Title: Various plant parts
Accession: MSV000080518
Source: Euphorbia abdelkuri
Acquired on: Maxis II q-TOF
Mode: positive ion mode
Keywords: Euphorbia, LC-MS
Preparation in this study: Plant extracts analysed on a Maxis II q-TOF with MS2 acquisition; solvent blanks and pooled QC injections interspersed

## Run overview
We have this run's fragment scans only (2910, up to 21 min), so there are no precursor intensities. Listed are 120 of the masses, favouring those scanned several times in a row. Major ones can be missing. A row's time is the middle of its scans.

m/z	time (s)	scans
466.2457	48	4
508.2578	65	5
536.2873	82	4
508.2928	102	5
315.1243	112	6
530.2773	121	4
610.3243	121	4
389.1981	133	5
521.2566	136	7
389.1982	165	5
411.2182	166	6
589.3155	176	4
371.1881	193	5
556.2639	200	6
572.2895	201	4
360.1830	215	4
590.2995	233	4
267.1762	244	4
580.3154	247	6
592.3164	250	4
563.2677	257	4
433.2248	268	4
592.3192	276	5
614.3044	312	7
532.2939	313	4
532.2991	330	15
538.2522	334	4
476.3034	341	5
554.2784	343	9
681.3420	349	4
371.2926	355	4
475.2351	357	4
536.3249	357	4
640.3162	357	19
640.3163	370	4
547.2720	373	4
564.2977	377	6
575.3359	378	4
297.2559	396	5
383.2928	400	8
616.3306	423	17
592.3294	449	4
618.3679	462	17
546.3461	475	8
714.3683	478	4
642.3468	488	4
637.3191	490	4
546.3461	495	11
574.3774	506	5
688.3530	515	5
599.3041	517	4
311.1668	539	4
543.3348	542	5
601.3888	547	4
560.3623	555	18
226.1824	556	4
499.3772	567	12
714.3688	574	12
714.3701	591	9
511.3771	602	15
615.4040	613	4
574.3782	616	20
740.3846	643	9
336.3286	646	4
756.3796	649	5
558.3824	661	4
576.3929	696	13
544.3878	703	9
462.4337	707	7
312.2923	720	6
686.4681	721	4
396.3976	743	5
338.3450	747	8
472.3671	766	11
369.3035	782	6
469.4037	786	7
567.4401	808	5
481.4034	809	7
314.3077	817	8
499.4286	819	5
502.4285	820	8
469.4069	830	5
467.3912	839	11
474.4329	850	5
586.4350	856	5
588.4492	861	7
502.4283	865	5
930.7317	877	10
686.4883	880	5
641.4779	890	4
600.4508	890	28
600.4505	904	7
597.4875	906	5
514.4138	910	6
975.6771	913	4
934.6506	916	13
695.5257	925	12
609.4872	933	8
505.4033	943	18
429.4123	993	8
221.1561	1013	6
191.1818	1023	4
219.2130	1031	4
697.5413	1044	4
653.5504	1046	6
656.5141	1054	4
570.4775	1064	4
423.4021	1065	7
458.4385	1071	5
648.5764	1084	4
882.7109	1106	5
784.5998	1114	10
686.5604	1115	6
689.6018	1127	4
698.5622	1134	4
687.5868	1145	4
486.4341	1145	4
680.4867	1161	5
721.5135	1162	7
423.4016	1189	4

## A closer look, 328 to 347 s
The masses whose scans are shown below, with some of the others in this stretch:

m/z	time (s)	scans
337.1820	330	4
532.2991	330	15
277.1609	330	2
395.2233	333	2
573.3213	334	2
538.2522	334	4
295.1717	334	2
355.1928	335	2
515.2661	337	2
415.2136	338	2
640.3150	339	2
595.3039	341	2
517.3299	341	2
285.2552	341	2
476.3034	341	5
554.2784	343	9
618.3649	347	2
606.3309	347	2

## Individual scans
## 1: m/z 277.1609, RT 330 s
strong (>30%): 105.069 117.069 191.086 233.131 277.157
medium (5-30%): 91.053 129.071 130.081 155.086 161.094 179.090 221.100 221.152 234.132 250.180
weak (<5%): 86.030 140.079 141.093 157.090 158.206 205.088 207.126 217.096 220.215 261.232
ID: Ranked ion formulas (unconfirmed): C20H21O+ 0.45.

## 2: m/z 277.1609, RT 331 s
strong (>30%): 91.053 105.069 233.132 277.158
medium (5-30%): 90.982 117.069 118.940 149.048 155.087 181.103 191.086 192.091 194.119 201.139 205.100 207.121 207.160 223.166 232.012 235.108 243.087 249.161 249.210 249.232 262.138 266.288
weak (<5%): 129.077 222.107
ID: Ranked ion formulas (unconfirmed): C20H21O+ 0.31.

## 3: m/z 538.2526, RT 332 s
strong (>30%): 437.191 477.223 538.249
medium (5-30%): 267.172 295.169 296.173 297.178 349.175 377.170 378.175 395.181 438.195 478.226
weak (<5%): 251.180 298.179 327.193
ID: Ranked ion formulas (unconfirmed): C23H40NO13+ 0.10.

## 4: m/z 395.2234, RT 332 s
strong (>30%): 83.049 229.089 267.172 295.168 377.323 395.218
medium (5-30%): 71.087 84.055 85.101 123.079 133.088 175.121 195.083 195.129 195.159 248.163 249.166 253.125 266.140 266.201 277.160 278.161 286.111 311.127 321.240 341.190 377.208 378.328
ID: Best ion formula, uncertain: C25H31O4+. Confidence 0.63.
Fragment ions:
- 71.087 = C5H11+
- 83.049 = C5H7O+
- 85.101 = C6H13+
- 123.079 = C8H11O+
- 249.166 = C19H21+
- 267.172 = C19H23O+
- 277.160 = C20H21O+
- 311.127 = C19H19O4+ loss of C6H12
- 341.190 = C25H25O+ loss of 3 H2O
- 377.208 = C25H29O3+ loss of H2O
- 395.218 = C25H31O4+ (precursor)

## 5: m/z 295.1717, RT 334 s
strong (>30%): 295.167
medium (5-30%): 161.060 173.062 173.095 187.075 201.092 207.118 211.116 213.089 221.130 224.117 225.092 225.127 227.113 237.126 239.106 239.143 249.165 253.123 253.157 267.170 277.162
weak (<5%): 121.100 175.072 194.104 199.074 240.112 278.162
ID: Best ion formula, uncertain: C20H23O2+. Confidence 0.58.
Fragment ions:
- 121.100 = C9H13+
- 161.060 = C10H9O2+
- 173.095 = C12H13O+
- 187.075 = C12H11O2+
- 199.074 = C13H11O2+ loss of C7H12
- 201.092 = C13H13O2+ loss of C7H10
- 207.118 = C16H15+ loss of C4H8O2
- 213.089 = C14H13O2+ loss of C6H10
- 221.130 = C17H17+ loss of C3H6O2
- 225.092 = C15H13O2+ loss of C5H10
- 225.127 = C16H17O+ loss of C4H6O
- 237.126 = C17H17O+ loss of C3H6O
- 239.106 = C16H15O2+ loss of C4H8
- 239.143 = C17H19O+ loss of C3H4O
- 249.165 = C19H21+ loss of CH2O2
- 253.123 = C17H17O2+ loss of C3H6
- 253.157 = C18H21O+ loss of C2H2O

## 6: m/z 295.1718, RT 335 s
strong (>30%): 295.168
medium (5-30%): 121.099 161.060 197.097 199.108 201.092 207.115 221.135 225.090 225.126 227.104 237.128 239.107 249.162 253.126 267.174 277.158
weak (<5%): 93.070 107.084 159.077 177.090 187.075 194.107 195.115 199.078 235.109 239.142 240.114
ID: Best ion formula, uncertain: C20H23O2+. Confidence 0.80.
Fragment ions:
- 93.070 = C7H9+
- 107.084 = C8H11+
- 161.060 = C10H9O2+
- 177.090 = C11H13O2+
- 187.075 = C12H11O2+
- 195.115 = C15H15+
- 197.097 = C14H13O+ loss of C6H10O
- 201.092 = C13H13O2+ loss of C7H10
- 207.115 = C16H15+ loss of C4H8O2
- 225.090 = C15H13O2+ loss of C5H10
- 225.126 = C16H17O+ loss of C4H6O
- 227.104 = C15H15O2+ loss of C5H8
- 235.109 = C17H15O+ loss of C3H8O
- 237.128 = C17H17O+ loss of C3H6O
- 239.107 = C16H15O2+ loss of C4H8
- 239.142 = C17H19O+ loss of C3H4O
- 249.162 = C19H21+ loss of CH2O2
- 267.174 = C19H23O+ loss of CO
- 277.158 = C20H21O+ loss of H2O

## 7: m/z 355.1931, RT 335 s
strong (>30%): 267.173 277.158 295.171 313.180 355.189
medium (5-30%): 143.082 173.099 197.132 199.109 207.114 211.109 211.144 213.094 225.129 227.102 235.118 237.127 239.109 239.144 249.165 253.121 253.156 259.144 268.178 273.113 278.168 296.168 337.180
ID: Best ion formula, uncertain: C22H27O4+. Confidence 0.79.
Fragment ions:
- 197.132 = C15H17+
- 207.114 = C16H15+
- 211.109 = C15H15O+
- 225.129 = C16H17O+
- 237.127 = C17H17O+
- 239.144 = C17H19O+
- 249.165 = C19H21+
- 253.121 = C17H17O2+
- 253.156 = C18H21O+
- 267.173 = C19H23O+ loss of C3H4O3
- 273.113 = C16H17O4+ loss of C6H10
- 277.158 = C20H21O+ loss of C2H6O3
- 313.180 = C20H25O3+ loss of C2H2O
- 337.180 = C22H25O3+ loss of H2O
- 355.189 = C22H27O4+ (precursor)

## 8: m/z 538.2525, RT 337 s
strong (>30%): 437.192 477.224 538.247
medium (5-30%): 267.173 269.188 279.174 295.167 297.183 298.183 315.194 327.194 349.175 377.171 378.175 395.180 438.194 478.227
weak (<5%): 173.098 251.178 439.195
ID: Ranked ion formulas (unconfirmed): C23H40NO13+ 0.18.

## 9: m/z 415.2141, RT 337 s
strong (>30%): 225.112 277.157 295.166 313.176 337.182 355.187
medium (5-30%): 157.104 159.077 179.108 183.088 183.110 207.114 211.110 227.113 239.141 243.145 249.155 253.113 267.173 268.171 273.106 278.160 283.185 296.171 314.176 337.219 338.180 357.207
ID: Likely calcium adduct ion: CaC18H35N2O6+. Confidence 0.59.

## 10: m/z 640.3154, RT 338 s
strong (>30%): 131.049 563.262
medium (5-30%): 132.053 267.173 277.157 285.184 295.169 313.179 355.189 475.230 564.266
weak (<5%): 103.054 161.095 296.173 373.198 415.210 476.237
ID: Likely formula C35H42O10 ([M+NH4]+, ion C35H46NO10+). A better scan would help confirm this. Confidence 0.90.
Fragment ions:
- 103.054 = C8H7+
- 131.049 = C9H7O+
- 161.095 = C11H13O+
- 267.173 = C19H23O+
- 277.157 = C20H21O+
- 285.184 = C19H25O2+
- 313.179 = C20H25O3+
- 355.189 = C22H27O4+
- 373.198 = C22H29O5+
- 415.210 = C24H31O6+
- 476.237 = C29H34NO5+
- 563.262 = C33H39O8+ loss of C2H7NO2

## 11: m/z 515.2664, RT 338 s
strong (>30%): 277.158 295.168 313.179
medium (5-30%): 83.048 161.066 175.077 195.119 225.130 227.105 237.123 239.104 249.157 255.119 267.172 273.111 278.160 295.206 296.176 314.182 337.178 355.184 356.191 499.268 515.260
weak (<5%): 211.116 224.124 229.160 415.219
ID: Likely formula C29H38O8 ([M+H]+, ion C29H39O8+). Confidence 0.77.
Fragment ions:
- 83.048 = C5H7O+
- 211.116 = C8H19O6+
- 225.130 = C9H21O6+
- 227.105 = C15H15O2+
- 229.160 = C16H21O+
- 239.104 = C16H15O2+
- 267.172 = C19H23O+
- 273.111 = C16H17O4+
- 277.158 = C20H21O+
- 295.206 = C21H27O+
- 313.179 = C20H25O3+
- 337.178 = C22H25O3+
- 515.260 = C29H39O8+ (precursor)

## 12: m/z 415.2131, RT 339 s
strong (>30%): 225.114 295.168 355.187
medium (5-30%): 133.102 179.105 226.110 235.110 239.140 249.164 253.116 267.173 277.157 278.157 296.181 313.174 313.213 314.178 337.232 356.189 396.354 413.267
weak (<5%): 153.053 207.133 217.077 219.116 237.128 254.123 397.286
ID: Best ion formula, uncertain: C24H31O6+. Confidence 0.60.
Fragment ions:
- 133.102 = C10H13+
- 153.053 = C8H9O3+
- 179.105 = C11H15O2+
- 219.116 = C17H15+
- 225.114 = C12H17O4+
- 235.110 = C17H15O+
- 237.128 = C17H17O+
- 249.164 = C19H21+
- 267.173 = C19H23O+
- 277.157 = C20H21O+
- 313.213 = C21H29O2+
- 355.187 = C22H27O4+ loss of C2H4O2

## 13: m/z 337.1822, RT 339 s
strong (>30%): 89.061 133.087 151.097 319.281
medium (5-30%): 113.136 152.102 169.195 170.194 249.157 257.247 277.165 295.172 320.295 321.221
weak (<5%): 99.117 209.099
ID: Fragments with one fitting formula: 169.195 C12H25+, 89.061 C4H9O2+. Often a marker: 89.061 (polyethylene glycol unit); isomers are possible.

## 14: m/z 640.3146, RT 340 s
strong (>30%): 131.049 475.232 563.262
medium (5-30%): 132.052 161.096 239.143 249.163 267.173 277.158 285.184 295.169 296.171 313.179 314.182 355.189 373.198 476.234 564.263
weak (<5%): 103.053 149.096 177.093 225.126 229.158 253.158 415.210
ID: Likely formula C35H42O10 ([M+NH4]+, ion C35H46NO10+). Confidence 0.99.
Fragment ions:
- 103.053 = C8H7+
- 131.049 = C9H7O+
- 149.096 = C10H13O+
- 161.096 = C11H13O+
- 225.126 = C16H17O+
- 229.158 = C16H21O+
- 239.143 = C17H19O+
- 249.163 = C19H21+
- 253.158 = C18H21O+
- 267.173 = C19H23O+
- 277.158 = C20H21O+
- 285.184 = C19H25O2+
- 313.179 = C20H25O3+
- 355.189 = C22H27O4+
- 373.198 = C22H29O5+
- 415.210 = C24H31O6+
- 475.232 = C26H35O8+
- 563.262 = C33H39O8+ loss of C2H7NO2

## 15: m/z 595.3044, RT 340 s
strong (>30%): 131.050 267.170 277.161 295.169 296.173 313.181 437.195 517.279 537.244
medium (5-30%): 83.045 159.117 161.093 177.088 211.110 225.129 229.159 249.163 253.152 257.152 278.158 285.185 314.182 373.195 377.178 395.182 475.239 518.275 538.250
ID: Best ion formula, uncertain: C33H43N2O8+. Another ion of the same compound would help confirm this. Confidence 0.65.
Fragment ions:
- 131.050 = C9H7O+
- 159.117 = C12H15+
- 161.093 = C6H13N2O3+
- 177.088 = C6H13N2O4+
- 211.110 = C15H15O+
- 225.129 = C16H17O+
- 229.159 = C16H21O+
- 249.163 = C19H21+
- 267.170 = C14H23N2O3+
- 278.158 = C12H24NO6+
- 285.185 = C19H25O2+
- 313.181 = C20H25O3+
- 373.195 = C17H29N2O7+
- 377.178 = C24H25O4+
- 517.279 = C29H41O8+ loss of C4H2N2
- 518.275 = C28H40NO8+ loss of C5H3N
- 537.244 = C31H37O8+ loss of C2H6N2

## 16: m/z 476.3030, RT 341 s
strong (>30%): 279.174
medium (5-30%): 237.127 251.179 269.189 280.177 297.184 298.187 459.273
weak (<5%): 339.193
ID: Unassigned.

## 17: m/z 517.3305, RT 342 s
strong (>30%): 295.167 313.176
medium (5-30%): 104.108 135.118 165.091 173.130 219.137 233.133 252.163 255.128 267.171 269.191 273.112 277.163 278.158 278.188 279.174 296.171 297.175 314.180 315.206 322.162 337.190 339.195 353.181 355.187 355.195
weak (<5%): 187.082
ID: Best ion formula, uncertain: C29H50KO5+. Another ion of the same compound would help confirm this. Confidence 0.57.
Fragment ions:
- 135.118 = C10H15+
- 165.091 = C10H13O2+
- 173.130 = C13H17+
- 219.137 = C14H19O2+
- 233.133 = C18H17+
- 269.191 = C19H25O+
- 313.176 = C15H30KO4+
- 315.206 = C19H32KO+
- 339.195 = C17H32KO4+
- 355.187 = C17H32KO5+

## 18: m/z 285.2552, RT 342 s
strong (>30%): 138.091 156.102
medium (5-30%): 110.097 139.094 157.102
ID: Likely formula C16H29NO2 ([M+NH4]+, ion C16H33N2O2+). Confidence 0.93.
Fragment ions:
- 110.097 = C7H12N+
- 138.091 = C8H12NO+
- 156.102 = C8H14NO2+
Possible structures for C16H29NO2 [M+NH4]+ (probability):
- CCCCCCCCOC(=O)CCCCCCC#N (in silico) 0.14
- CCCCC(CC)COC(=O)CCCCCCC#N (in silico) 0.05
- something else 0.81

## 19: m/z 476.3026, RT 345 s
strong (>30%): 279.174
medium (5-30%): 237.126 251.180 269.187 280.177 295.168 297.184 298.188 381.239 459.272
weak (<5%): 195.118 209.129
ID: Unassigned.

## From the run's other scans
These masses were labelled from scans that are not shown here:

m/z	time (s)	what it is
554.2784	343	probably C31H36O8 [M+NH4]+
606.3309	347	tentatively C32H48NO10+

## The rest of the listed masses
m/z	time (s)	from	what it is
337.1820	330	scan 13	no label
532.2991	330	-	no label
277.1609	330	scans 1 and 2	no label
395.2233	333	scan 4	tentatively C25H31O4+
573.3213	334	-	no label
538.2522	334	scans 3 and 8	no label
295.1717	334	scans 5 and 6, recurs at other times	tentatively C20H23O2+ (perhaps background, or a peak's tail)
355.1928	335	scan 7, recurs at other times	tentatively C22H27O4+ (perhaps background, or a peak's tail)
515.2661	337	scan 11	probably C29H38O8 [M+H]+
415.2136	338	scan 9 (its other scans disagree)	probably a calcium adduct ion
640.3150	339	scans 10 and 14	probably C35H42O10 [M+NH4]+
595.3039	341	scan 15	tentatively C33H43N2O8+
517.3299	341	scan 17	tentatively C29H50KO5+
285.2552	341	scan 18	probably C16H29NO2 [M+NH4]+
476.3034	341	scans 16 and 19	no label
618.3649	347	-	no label